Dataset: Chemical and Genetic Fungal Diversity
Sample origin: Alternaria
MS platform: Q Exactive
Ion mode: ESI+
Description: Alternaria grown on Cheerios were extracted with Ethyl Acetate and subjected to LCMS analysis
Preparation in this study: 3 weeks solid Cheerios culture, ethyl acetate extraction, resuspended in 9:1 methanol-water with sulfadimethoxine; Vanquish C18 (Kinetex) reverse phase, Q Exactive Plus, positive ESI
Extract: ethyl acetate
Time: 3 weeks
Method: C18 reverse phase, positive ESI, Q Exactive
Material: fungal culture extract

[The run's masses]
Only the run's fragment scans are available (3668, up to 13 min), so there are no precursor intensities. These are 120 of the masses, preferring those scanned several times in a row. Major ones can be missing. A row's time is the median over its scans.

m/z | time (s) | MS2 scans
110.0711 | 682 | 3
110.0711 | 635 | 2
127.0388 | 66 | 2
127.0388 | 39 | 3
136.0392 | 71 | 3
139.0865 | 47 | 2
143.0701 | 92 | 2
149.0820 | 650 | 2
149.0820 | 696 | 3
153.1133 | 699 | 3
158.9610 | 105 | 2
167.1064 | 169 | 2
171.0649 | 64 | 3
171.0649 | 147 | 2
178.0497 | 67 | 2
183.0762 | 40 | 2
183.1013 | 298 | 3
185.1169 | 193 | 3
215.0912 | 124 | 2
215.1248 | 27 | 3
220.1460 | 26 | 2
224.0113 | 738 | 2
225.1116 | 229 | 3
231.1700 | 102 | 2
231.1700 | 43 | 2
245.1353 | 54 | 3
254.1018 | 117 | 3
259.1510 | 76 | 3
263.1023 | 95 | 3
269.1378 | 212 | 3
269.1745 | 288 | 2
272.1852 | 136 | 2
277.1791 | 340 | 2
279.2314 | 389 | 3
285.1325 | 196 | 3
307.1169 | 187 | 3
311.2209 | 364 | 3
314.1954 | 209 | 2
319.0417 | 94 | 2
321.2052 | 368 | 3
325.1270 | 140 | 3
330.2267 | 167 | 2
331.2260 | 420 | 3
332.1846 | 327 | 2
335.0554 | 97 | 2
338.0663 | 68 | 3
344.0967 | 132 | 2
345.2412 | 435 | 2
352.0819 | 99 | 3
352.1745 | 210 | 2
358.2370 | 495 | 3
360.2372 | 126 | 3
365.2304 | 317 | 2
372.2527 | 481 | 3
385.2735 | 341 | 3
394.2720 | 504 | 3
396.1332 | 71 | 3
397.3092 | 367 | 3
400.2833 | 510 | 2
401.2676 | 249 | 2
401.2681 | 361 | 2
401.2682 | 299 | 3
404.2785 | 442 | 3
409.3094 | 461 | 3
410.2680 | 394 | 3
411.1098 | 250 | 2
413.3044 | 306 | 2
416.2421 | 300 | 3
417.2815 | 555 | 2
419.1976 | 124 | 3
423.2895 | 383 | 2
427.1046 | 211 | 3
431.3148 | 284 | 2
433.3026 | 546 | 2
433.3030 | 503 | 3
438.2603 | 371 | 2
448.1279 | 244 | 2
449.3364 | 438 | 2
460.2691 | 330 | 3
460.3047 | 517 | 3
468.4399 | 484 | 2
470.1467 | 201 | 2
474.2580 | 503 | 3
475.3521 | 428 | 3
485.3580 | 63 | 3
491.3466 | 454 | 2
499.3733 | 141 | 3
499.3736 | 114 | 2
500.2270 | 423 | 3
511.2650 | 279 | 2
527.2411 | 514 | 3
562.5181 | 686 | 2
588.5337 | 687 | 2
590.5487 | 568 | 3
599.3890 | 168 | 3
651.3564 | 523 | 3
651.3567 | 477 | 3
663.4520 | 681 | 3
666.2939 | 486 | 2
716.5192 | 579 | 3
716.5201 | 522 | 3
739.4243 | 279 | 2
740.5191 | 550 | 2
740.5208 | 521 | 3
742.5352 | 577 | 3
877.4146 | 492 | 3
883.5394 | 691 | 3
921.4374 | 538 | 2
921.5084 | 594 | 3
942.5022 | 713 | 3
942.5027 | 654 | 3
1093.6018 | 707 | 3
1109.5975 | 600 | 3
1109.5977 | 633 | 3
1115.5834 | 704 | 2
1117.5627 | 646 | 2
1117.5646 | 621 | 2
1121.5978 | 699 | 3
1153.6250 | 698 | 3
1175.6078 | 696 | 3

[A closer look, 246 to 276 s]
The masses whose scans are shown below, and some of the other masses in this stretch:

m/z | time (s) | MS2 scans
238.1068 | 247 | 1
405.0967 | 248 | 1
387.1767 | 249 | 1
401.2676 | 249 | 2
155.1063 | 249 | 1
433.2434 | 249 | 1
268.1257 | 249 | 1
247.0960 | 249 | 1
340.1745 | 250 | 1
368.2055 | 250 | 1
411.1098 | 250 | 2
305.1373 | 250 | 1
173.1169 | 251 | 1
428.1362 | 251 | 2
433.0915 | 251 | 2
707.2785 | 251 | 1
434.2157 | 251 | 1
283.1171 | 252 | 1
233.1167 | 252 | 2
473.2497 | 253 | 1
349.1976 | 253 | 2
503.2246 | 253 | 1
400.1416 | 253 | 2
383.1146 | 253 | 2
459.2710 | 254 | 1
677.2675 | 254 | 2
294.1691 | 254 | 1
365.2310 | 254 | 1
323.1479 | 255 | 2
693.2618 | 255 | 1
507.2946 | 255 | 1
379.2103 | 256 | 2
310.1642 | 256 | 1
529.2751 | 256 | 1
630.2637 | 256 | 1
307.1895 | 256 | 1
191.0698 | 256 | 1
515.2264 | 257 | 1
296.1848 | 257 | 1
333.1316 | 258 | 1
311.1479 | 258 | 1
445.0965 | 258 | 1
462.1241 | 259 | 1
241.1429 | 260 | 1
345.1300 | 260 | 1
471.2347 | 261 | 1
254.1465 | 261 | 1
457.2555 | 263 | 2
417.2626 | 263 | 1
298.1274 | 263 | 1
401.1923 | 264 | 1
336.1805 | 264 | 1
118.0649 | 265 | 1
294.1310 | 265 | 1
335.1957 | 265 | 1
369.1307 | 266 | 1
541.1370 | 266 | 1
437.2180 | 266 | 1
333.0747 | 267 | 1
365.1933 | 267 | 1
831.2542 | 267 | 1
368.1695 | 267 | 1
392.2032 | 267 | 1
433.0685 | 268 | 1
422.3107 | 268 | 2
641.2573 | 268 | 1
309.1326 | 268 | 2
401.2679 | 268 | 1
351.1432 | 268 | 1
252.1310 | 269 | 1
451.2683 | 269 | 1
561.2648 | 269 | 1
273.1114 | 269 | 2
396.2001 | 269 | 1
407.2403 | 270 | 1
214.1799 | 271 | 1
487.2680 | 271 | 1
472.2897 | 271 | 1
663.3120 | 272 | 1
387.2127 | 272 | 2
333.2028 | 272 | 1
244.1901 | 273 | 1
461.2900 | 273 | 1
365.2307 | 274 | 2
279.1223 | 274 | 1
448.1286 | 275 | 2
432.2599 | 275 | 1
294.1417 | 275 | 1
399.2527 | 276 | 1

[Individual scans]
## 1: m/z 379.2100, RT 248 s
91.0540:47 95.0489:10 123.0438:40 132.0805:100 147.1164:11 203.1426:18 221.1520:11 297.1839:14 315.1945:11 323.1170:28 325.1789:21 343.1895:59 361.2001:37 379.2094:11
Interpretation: Likely formula C21H30O6 ([M+H]+, ion C21H31O6+). Estimated probability 0.90.
Peak assignments:
  91.0540 C7H7+
  95.0489 C6H7O+
  123.0438 C7H7O2+
  147.1164 C11H15+
  203.1426 C14H19O+
  297.1839 C20H25O2+
  315.1945 C20H27O3+
  325.1789 C21H25O3+
  343.1895 C21H27O4+
  361.2001 C21H29O5+
  379.2094 C21H31O6+ (precursor)

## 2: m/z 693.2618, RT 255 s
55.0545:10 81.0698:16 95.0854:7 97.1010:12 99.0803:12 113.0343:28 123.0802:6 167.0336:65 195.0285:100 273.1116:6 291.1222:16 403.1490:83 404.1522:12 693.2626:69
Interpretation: Fragments with one fitting formula: 123.0802 C8H11O+, 113.0343 C4H5N2O2+, 99.0803 C6H11O+, 97.1010 C7H13+, 95.0854 C7H11+, 81.0698 C6H9+, 55.0545 C4H7+. No formula scored well. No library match.

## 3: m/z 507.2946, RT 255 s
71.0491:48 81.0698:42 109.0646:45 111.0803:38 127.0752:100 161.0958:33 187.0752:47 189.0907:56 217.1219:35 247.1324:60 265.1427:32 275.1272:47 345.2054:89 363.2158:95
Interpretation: Tentative composition C28H43O8+. Estimated probability 0.81.
Peak assignments:
  71.0491 C4H7O+
  81.0698 C6H9+
  109.0646 C7H9O+
  111.0803 C7H11O+
  127.0752 C7H11O2+
  161.0958 C11H13O+
  187.0752 C12H11O2+
  189.0907 C12H13O2+
  217.1219 C14H17O2+
  247.1324 C15H19O3+
  265.1427 C15H21O4+
  275.1272 C16H19O4+
  345.2054 C21H29O4+
  363.2158 C21H31O5+

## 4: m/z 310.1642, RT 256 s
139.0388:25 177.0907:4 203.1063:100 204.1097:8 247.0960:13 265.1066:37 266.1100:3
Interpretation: Likely formula C16H20O5 ([M+NH4]+, ion C16H24NO5+). Estimated probability 0.86.
Peak assignments:
  139.0388 C7H7O3+
  203.1063 C13H15O2+
  247.0960 C14H15O4+
  265.1066 C14H17O5+

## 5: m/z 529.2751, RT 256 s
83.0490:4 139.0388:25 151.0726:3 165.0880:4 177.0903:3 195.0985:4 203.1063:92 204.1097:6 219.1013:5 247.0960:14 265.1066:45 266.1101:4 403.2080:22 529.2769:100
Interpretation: Likely formula C28H42O8 ([M+Na]+, ion C28H42NaO8+). Estimated probability 0.89.
Peak assignments:
  83.0490 C5H7O+
  139.0388 C7H7O3+
  165.0880 C8H14NaO2+
  195.0985 C9H16NaO3+
  203.1063 C13H15O2+
  219.1013 C13H15O3+
  247.0960 C14H15O4+
  265.1066 C14H17O5+
  403.2080 C21H32NaO6+
  529.2769 C28H42NaO8+ (precursor)

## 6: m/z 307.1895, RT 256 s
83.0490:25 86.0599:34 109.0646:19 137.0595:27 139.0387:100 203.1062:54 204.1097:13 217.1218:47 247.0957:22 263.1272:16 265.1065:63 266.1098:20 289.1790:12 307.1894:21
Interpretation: Composition C18H27O4+; not identified further. Estimated probability 0.97.
Peak assignments:
  83.0490 C5H7O+
  109.0646 C7H9O+
  137.0595 C8H9O2+
  139.0387 C7H7O3+
  203.1062 C13H15O2+
  217.1218 C14H17O2+
  263.1272 C15H19O4+
  289.1790 C18H25O3+
  307.1894 C18H27O4+ (precursor)

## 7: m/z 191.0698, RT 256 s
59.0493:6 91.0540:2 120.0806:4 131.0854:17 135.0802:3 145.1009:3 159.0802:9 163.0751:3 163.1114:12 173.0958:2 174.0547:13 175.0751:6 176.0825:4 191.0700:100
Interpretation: Losses from the precursor: CO to 163.0751. Fragments with one fitting formula: 135.0802 C9H11O+, 131.0854 C10H11+, 91.0540 C7H7+, 59.0493 C3H7O+. No formula scored well. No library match.

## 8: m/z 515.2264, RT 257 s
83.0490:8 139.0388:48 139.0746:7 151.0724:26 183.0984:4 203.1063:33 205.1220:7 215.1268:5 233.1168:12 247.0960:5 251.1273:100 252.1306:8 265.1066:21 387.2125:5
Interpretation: Composition C28H35O9+; not identified further. Estimated probability 0.93.
Peak assignments:
  83.0490 C5H7O+
  139.0388 C7H7O3+
  139.0746 C8H11O2+
  203.1063 C13H15O2+
  205.1220 C13H17O2+
  215.1268 C11H19O4+
  233.1168 C14H17O3+
  247.0960 C14H15O4+
  251.1273 C14H19O4+
  265.1066 C14H17O5+

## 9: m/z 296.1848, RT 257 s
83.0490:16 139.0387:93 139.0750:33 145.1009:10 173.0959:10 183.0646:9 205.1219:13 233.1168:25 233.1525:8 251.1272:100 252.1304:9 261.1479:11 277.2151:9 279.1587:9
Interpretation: Composition C16H26NO4+; not identified further. Estimated probability 0.96.
Peak assignments:
  83.0490 C5H7O+
  139.0387 C7H7O3+
  139.0750 C8H11O2+
  145.1009 C11H13+
  183.0646 C9H11O4+
  205.1219 C13H17O2+
  233.1168 C14H17O3+
  233.1525 C15H21O2+
  251.1272 C14H19O4+
  261.1479 C16H21O3+
  279.1587 C16H23O4+

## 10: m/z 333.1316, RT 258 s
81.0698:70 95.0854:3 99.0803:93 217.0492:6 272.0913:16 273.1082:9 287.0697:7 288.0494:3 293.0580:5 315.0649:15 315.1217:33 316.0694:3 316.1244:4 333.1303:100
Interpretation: Losses from the precursor: H2O to 315.1217. Tentative formulas, best first: C18H21O6+ 0.77. The first would be C18H20O6 as [M+H]+. Under C18H21O6+: assigned product ions: 315.1217 C18H19O5+, 217.0492 C12H9O4+, 99.0803 C6H11O+, 81.0698 C6H9+. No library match.

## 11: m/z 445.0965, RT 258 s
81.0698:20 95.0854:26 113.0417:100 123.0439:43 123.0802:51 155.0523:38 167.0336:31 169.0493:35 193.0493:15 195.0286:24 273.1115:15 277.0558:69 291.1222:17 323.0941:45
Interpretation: Fragments with one fitting formula: 169.0493 C8H9O4+, 123.0802 C8H11O+, 123.0439 C7H7O2+, 95.0854 C7H11+, 81.0698 C6H9+. No formula scored well. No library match.

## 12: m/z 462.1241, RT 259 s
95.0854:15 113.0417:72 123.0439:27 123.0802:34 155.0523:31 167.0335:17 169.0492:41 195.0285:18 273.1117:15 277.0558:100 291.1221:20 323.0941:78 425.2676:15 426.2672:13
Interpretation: Fragments with one fitting formula: 169.0492 C8H9O4+, 123.0802 C8H11O+, 123.0439 C7H7O2+, 95.0854 C7H11+. Tentative formulas, best first: C22H25ClN3O4S+ 0.39. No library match.

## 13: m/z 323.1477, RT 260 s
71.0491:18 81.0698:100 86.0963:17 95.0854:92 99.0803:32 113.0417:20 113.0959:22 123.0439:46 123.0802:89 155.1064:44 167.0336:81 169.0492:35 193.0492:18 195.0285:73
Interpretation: Fragments with one fitting formula: 169.0492 C8H9O4+, 155.1064 C9H15O2+, 123.0802 C8H11O+, 123.0439 C7H7O2+, 113.0959 C7H13O+, 99.0803 C6H11O+, 95.0854 C7H11+, 86.0963 C5H12N+, 81.0698 C6H9+, 71.0491 C4H7O+. No formula scored well. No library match.

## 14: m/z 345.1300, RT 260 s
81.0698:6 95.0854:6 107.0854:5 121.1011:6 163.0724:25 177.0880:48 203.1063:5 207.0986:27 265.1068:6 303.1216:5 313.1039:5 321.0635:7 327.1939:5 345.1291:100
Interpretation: Likely formula C17H22O6 ([M+Na]+, ion C17H22NaO6+). Estimated probability 0.76.
Peak assignments:
  81.0698 C6H9+
  95.0854 C7H11+
  107.0854 C8H11+
  121.1011 C9H13+
  163.0724 C8H12NaO2+
  177.0880 C9H14NaO2+
  203.1063 C13H15O2+
  207.0986 C10H16NaO3+
  265.1068 C14H17O5+
  303.1216 C17H19O5+
  313.1039 C16H18NaO5+
  345.1291 C17H22NaO6+ (precursor)

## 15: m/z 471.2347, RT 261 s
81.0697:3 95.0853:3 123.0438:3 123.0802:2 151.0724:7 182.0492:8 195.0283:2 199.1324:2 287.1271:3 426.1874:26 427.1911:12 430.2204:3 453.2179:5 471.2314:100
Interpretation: Fragments with one fitting formula: 123.0802 C8H11O+, 123.0438 C7H7O2+, 95.0853 C7H11+, 81.0697 C6H9+. No formula scored well. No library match.

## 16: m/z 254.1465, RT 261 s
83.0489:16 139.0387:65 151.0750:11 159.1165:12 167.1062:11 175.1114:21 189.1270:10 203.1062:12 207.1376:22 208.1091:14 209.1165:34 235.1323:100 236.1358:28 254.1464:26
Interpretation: Tentative composition C14H21O4+. What was isolated is the M+1 isotope of that ion. Estimated probability 0.66.

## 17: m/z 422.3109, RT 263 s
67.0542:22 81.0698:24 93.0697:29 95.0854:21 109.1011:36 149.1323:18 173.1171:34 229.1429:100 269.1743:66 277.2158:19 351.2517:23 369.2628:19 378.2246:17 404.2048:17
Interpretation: Probably MG 18:1;O3, C21H40O7, as [M+NH4]+. Estimated probability 0.71.
Peak assignments:
  67.0542 C5H7+
  81.0698 C6H9+
  93.0697 C7H9+
  95.0854 C7H11+
  109.1011 C8H13+
  149.1323 C11H17+
  173.1171 C9H17O3+
  229.1429 C12H21O4+
  277.2158 C18H29O2+
  351.2517 C21H35O4+
  369.2628 C21H37O5+

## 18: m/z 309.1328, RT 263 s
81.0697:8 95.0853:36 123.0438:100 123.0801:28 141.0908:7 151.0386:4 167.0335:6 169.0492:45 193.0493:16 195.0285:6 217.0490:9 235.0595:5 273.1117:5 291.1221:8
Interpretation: Tentatively 11-Hydroxycurvularin, CC1CCCC(O)CC(=O)c2c(O)cc(O)cc2CC(=O)O1 or a related isomer (C16H20O6, [M+H]+). Estimated probability 0.67.
Peak assignments:
  81.0697 C6H9+
  95.0853 C7H11+
  123.0438 C7H7O2+
  123.0801 C8H11O+
  141.0908 C8H13O2+
  167.0335 C8H7O4+
  169.0492 C8H9O4+
  193.0493 C10H9O4+
  195.0285 C9H7O5+
  235.0595 C12H11O5+
  273.1117 C16H17O4+
  291.1221 C16H19O5+
Ranked candidates for C16H20O6 [M+H]+:
  11-Hydroxycurvularin, CC1CCCC(O)CC(=O)c2c(O)cc(O)cc2CC(=O)O1 (0.43)
  Sumalactone D, CC(O)C1CCCCC(=O)c2c(O)cc(O)cc2CC(=O)O1 (0.04)
  Curvulone C, CC1CCCC(CC(=O)c2c(O)cc(O)cc2CC(=O)O)O1 (0.03)
  none of these (0.50)

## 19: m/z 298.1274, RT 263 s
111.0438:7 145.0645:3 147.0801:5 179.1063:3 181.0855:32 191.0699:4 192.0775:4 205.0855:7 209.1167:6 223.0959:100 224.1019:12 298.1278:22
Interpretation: Tentative composition C14H20NO6+. Estimated probability 0.81.
Peak assignments:
  111.0438 C6H7O2+
  147.0801 C10H11O+
  181.0855 C10H13O3+
  191.0699 C11H11O3+
  205.0855 C12H13O3+
  209.1167 C12H17O3+
  223.0959 C12H15O4+
  298.1278 C14H20NO6+ (precursor)

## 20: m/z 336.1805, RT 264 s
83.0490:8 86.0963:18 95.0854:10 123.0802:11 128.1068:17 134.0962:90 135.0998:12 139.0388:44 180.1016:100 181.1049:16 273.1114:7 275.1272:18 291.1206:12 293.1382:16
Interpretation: Tentative composition C18H26NO5+. This scan alone may not settle the call. Estimated probability 0.83.
Peak assignments:
  83.0490 C5H7O+
  95.0854 C7H11+
  123.0802 C8H11O+
  139.0388 C7H7O3+
  180.1016 C10H14NO2+
  273.1114 C16H17O4+
  275.1272 C16H19O4+
  293.1382 C16H21O5+

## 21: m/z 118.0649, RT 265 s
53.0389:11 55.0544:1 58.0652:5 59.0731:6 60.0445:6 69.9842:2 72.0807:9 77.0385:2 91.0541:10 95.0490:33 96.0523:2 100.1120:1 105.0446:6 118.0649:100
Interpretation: Composition C8H8N+; not identified further.

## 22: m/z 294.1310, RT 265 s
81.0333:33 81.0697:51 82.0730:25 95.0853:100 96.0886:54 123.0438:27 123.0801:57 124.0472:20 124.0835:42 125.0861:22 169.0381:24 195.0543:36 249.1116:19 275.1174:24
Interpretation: Fragments with one fitting formula: 123.0801 C8H11O+, 123.0438 C7H7O2+, 95.0853 C7H11+, 81.0697 C6H9+, 81.0333 C5H5O+. No formula scored well. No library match.

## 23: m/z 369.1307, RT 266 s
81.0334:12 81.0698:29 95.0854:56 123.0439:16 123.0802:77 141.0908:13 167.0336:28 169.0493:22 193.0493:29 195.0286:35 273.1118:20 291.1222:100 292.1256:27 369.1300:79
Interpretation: Tentative composition C19H22NaO6+. This scan alone may not settle the call. Estimated probability 0.71.
Peak assignments:
  81.0334 C5H5O+
  81.0698 C6H9+
  95.0854 C7H11+
  123.0439 C7H7O2+
  123.0802 C8H11O+
  141.0908 C8H13O2+
  167.0336 C8H7O4+
  169.0493 C8H9O4+
  193.0493 C10H9O4+
  195.0286 C9H7O5+
  273.1118 C16H17O4+
  291.1222 C16H19O5+
  369.1300 C19H22NaO6+ (precursor)

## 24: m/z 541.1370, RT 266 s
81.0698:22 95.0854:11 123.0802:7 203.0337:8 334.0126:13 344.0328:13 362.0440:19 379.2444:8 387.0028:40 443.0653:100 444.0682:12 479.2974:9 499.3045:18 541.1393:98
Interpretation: Fragments with one fitting formula: 123.0802 C8H11O+, 95.0854 C7H11+, 81.0698 C6H9+. Tentative formulas, best first: C18H30NaO17+ 0.20. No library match.

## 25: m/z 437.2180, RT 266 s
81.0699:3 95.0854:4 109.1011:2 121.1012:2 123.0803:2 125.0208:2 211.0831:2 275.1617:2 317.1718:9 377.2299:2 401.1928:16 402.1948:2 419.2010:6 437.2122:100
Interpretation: Fragments with one fitting formula: 123.0803 C8H11O+, 121.1012 C9H13+, 109.1011 C8H13+, 95.0854 C7H11+, 81.0699 C6H9+. No formula scored well. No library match.

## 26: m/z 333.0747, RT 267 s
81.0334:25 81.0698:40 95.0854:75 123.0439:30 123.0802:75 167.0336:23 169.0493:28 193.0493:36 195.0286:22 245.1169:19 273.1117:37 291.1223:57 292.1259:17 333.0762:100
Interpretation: Composition C20H13O5+; not identified further. This scan alone may not settle the call.

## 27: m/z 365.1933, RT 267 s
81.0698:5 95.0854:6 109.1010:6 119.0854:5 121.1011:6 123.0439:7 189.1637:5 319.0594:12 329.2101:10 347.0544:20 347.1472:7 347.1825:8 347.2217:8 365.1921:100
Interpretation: Tentative composition C18H30NaO6+. This scan alone may not settle the call. Estimated probability 0.90.
Peak assignments:
  81.0698 C6H9+
  95.0854 C7H11+
  109.1010 C8H13+
  119.0854 C9H11+
  121.1011 C9H13+
  123.0439 C7H7O2+
  189.1637 C14H21+
  347.1825 C18H28NaO5+
  365.1921 C18H30NaO6+ (precursor)
Ranked candidates for C18H30O6 [M+Na]+:
  2,3-Dinor-6-keto-prostaglandin F1 a, CCCCCC(O)C=CC1C(O)CC(O)C1CC(=O)CCC(=O)O (0.38)
  none of these (0.62)

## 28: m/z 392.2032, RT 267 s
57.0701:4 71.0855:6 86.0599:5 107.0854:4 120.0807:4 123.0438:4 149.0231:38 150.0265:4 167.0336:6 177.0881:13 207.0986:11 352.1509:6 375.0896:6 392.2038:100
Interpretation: Fragments with one fitting formula: 123.0438 C7H7O2+, 120.0807 C8H10N+, 107.0854 C8H11+, 86.0599 C4H8NO+, 71.0855 C5H11+, 57.0701 C4H9+. No formula scored well. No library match.

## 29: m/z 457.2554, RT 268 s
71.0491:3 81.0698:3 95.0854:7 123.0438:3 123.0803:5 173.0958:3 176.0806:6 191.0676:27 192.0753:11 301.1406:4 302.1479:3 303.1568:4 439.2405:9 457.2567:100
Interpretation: Likely formula C25H38O6 ([M+Na]+, ion C25H38NaO6+). Estimated probability 0.88.
Peak assignments:
  71.0491 C4H7O+
  81.0698 C6H9+
  95.0854 C7H11+
  123.0438 C7H7O2+
  123.0803 C8H11O+
  173.0958 C12H13O+
  191.0676 C9H12NaO3+
  301.1406 C16H22NaO4+
  302.1479 C16H23NaO4+•
  303.1568 C16H24NaO4+
  457.2567 C25H38NaO6+ (precursor)

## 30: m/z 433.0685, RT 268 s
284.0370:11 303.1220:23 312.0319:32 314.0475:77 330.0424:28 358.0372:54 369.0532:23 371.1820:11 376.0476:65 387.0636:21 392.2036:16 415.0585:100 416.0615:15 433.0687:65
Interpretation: Probably not a sample metabolite as such: iron adduct ion, FeC18H21N2O7+. Estimated probability 0.57.

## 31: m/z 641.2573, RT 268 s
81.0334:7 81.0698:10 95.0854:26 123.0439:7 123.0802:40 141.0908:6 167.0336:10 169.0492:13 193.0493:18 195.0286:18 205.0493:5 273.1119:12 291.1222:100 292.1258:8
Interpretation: Tentative formulas, best first: C34H41O12+ 0.71. The first would be C34H40O12 as [M+H]+. Under C34H41O12+: assigned product ions: 291.1222 C16H19O5+, 273.1119 C16H17O4+, 205.0493 C11H9O4+, 195.0286 C9H7O5+, 193.0493 C10H9O4+, 169.0492 C8H9O4+, 167.0336 C8H7O4+, 141.0908 C8H13O2+, 123.0802 C8H11O+, 123.0439 C7H7O2+, 95.0854 C7H11+, 81.0698 C6H9+, 81.0334 C5H5O+. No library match.

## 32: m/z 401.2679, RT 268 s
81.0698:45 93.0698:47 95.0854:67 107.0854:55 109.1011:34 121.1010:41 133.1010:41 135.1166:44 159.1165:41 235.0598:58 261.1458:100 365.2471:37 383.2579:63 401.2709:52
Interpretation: Composition C25H37O4+; not identified further. Estimated probability 1.00.
Peak assignments:
  81.0698 C6H9+
  93.0698 C7H9+
  95.0854 C7H11+
  107.0854 C8H11+
  109.1011 C8H13+
  121.1010 C9H13+
  133.1010 C10H13+
  135.1166 C10H15+
  159.1165 C12H15+
  365.2471 C25H33O2+
  383.2579 C25H35O3+
  401.2709 C25H37O4+ (precursor)

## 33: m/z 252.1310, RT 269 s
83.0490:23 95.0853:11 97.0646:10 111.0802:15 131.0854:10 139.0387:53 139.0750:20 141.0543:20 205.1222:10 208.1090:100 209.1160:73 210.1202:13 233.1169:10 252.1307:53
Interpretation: Tentative composition C14H19O4+. What was isolated is the M+1 isotope of that ion. Estimated probability 0.57.

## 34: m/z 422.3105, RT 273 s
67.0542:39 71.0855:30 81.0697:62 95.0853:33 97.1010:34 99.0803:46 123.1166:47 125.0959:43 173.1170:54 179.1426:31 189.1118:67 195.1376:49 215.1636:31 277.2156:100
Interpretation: Probably MG 18:1;O3, C21H40O7, as [M+NH4]+. Estimated probability 0.84.
Peak assignments:
  67.0542 C5H7+
  71.0855 C5H11+
  81.0697 C6H9+
  95.0853 C7H11+
  97.1010 C7H13+
  99.0803 C6H11O+
  123.1166 C9H15+
  125.0959 C8H13O+
  173.1170 C9H17O3+
  179.1426 C12H19O+
  189.1118 C9H17O4+
  195.1376 C12H19O2+
  215.1636 C12H23O3+
  277.2156 C18H29O2+

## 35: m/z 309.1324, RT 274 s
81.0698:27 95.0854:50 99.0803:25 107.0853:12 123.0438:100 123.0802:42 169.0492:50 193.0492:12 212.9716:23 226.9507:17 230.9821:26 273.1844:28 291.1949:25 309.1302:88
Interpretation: Fragments with one fitting formula: 169.0492 C8H9O4+, 123.0802 C8H11O+, 123.0438 C7H7O2+, 107.0853 C8H11+, 99.0803 C6H11O+, 95.0854 C7H11+, 81.0698 C6H9+. Tentative formulas, best first: C16H21O6+ 0.31. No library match.

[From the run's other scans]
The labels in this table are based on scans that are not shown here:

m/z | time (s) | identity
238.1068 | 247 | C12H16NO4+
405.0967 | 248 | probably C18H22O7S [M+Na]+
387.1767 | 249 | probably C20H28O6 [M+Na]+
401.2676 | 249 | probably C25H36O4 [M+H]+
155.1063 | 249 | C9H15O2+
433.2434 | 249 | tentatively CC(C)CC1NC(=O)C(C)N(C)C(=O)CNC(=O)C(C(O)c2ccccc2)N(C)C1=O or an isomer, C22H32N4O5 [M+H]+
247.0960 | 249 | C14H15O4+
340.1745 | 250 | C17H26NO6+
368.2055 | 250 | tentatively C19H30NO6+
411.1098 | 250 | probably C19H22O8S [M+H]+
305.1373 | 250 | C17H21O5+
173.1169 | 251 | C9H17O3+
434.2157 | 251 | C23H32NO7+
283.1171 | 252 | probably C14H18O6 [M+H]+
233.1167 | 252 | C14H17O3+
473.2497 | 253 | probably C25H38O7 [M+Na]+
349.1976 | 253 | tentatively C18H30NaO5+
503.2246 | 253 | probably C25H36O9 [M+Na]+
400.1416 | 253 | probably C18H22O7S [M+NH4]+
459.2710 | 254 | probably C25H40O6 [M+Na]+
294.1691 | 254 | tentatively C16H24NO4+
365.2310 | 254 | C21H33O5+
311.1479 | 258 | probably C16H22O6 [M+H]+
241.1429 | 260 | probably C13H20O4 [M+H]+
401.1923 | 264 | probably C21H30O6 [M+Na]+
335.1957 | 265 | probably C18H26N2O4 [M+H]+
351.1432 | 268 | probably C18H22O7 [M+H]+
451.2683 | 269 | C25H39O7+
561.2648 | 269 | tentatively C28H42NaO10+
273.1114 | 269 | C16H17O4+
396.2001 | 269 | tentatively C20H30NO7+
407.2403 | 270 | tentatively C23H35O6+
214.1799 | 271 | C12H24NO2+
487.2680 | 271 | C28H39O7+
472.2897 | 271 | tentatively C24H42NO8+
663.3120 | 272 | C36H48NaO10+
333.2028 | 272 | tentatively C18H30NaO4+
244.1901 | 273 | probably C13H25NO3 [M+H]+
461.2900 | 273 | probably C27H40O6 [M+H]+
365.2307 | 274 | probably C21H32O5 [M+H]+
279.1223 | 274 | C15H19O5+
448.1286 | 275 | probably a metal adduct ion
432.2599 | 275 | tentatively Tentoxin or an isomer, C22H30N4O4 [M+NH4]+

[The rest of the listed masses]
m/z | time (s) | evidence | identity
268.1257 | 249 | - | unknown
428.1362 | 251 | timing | probably [M+NH4]+ of the molecule that gives 411.1098 (C19H22O8S)
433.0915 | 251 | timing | probably [M+Na]+ of the molecule that gives 411.1098 (C19H22O8S)
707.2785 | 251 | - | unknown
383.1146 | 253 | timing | probably [M+H]+ of the molecule that gives 400.1416 (C18H22O7S)
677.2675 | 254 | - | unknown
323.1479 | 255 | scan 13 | unknown
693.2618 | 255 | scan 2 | unknown
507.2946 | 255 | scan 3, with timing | probably [M+H]+ of the molecule that gives 529.2751 (C28H42O8)
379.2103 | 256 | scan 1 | probably C21H30O6 [M+H]+
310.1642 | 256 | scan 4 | probably C16H20O5 [M+NH4]+
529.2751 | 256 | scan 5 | probably C28H42O8 [M+Na]+
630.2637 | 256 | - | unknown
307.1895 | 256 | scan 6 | C18H27O4+
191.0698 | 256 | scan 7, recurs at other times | unknown (perhaps background, or a peak's tail)
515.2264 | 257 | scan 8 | C28H35O9+
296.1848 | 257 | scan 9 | C16H26NO4+
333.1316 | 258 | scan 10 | unknown
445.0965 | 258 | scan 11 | unknown
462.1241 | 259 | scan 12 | unknown
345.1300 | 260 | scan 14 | probably C17H22O6 [M+Na]+
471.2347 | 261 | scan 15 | unknown
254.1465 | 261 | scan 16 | perhaps an isotope peak of C14H21O4+
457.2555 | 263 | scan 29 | probably C25H38O6 [M+Na]+
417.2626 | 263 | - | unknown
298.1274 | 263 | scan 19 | tentatively C14H20NO6+
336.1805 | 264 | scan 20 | tentatively C18H26NO5+
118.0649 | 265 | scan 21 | probably C8H8N+
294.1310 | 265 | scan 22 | unknown
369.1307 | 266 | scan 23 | tentatively C19H22NaO6+
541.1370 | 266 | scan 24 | unknown
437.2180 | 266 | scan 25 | unknown
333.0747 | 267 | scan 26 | probably C20H13O5+
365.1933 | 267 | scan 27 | tentatively C18H30NaO6+
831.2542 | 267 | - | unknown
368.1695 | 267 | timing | probably [M+NH4]+ of the molecule that gives 351.1432 (C18H22O7)
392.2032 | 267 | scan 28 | unknown
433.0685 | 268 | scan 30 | probably an iron adduct ion
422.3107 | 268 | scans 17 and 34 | likely MG 18:1;O3, C21H40O7 [M+NH4]+
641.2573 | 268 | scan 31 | unknown
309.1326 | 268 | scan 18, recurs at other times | tentatively 11-Hydroxycurvularin or an isomer, C16H20O6 [M+H]+ (perhaps background, or a peak's tail)
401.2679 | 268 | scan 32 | C25H37O4+
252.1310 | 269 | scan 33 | perhaps an isotope peak of C14H19O4+
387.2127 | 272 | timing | probably [M+Na]+ of the molecule that gives 365.2307 (C21H32O5)
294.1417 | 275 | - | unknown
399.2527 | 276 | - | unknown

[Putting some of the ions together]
- At 250 s, 3 masses probably come from one molecule, C19H22O8S: 411.1098 [M+H]+, 433.0915 [M+Na]+ and 428.1362 [M+NH4]+.
- At 253 s, 2 masses probably come from one molecule, C18H22O7S: 400.1416 [M+NH4]+ and 383.1146 [M+H]+.
- At 256 s, 2 masses probably come from one molecule, C28H42O8: 529.2751 [M+Na]+ and 507.2946 [M+H]+.
- At 268 s, 2 masses probably come from one molecule, C18H22O7: 351.1432 [M+H]+ and 368.1695 [M+NH4]+.
- At 274 s, 2 masses probably come from one molecule, C21H32O5: 365.2307 [M+H]+ and 387.2127 [M+Na]+.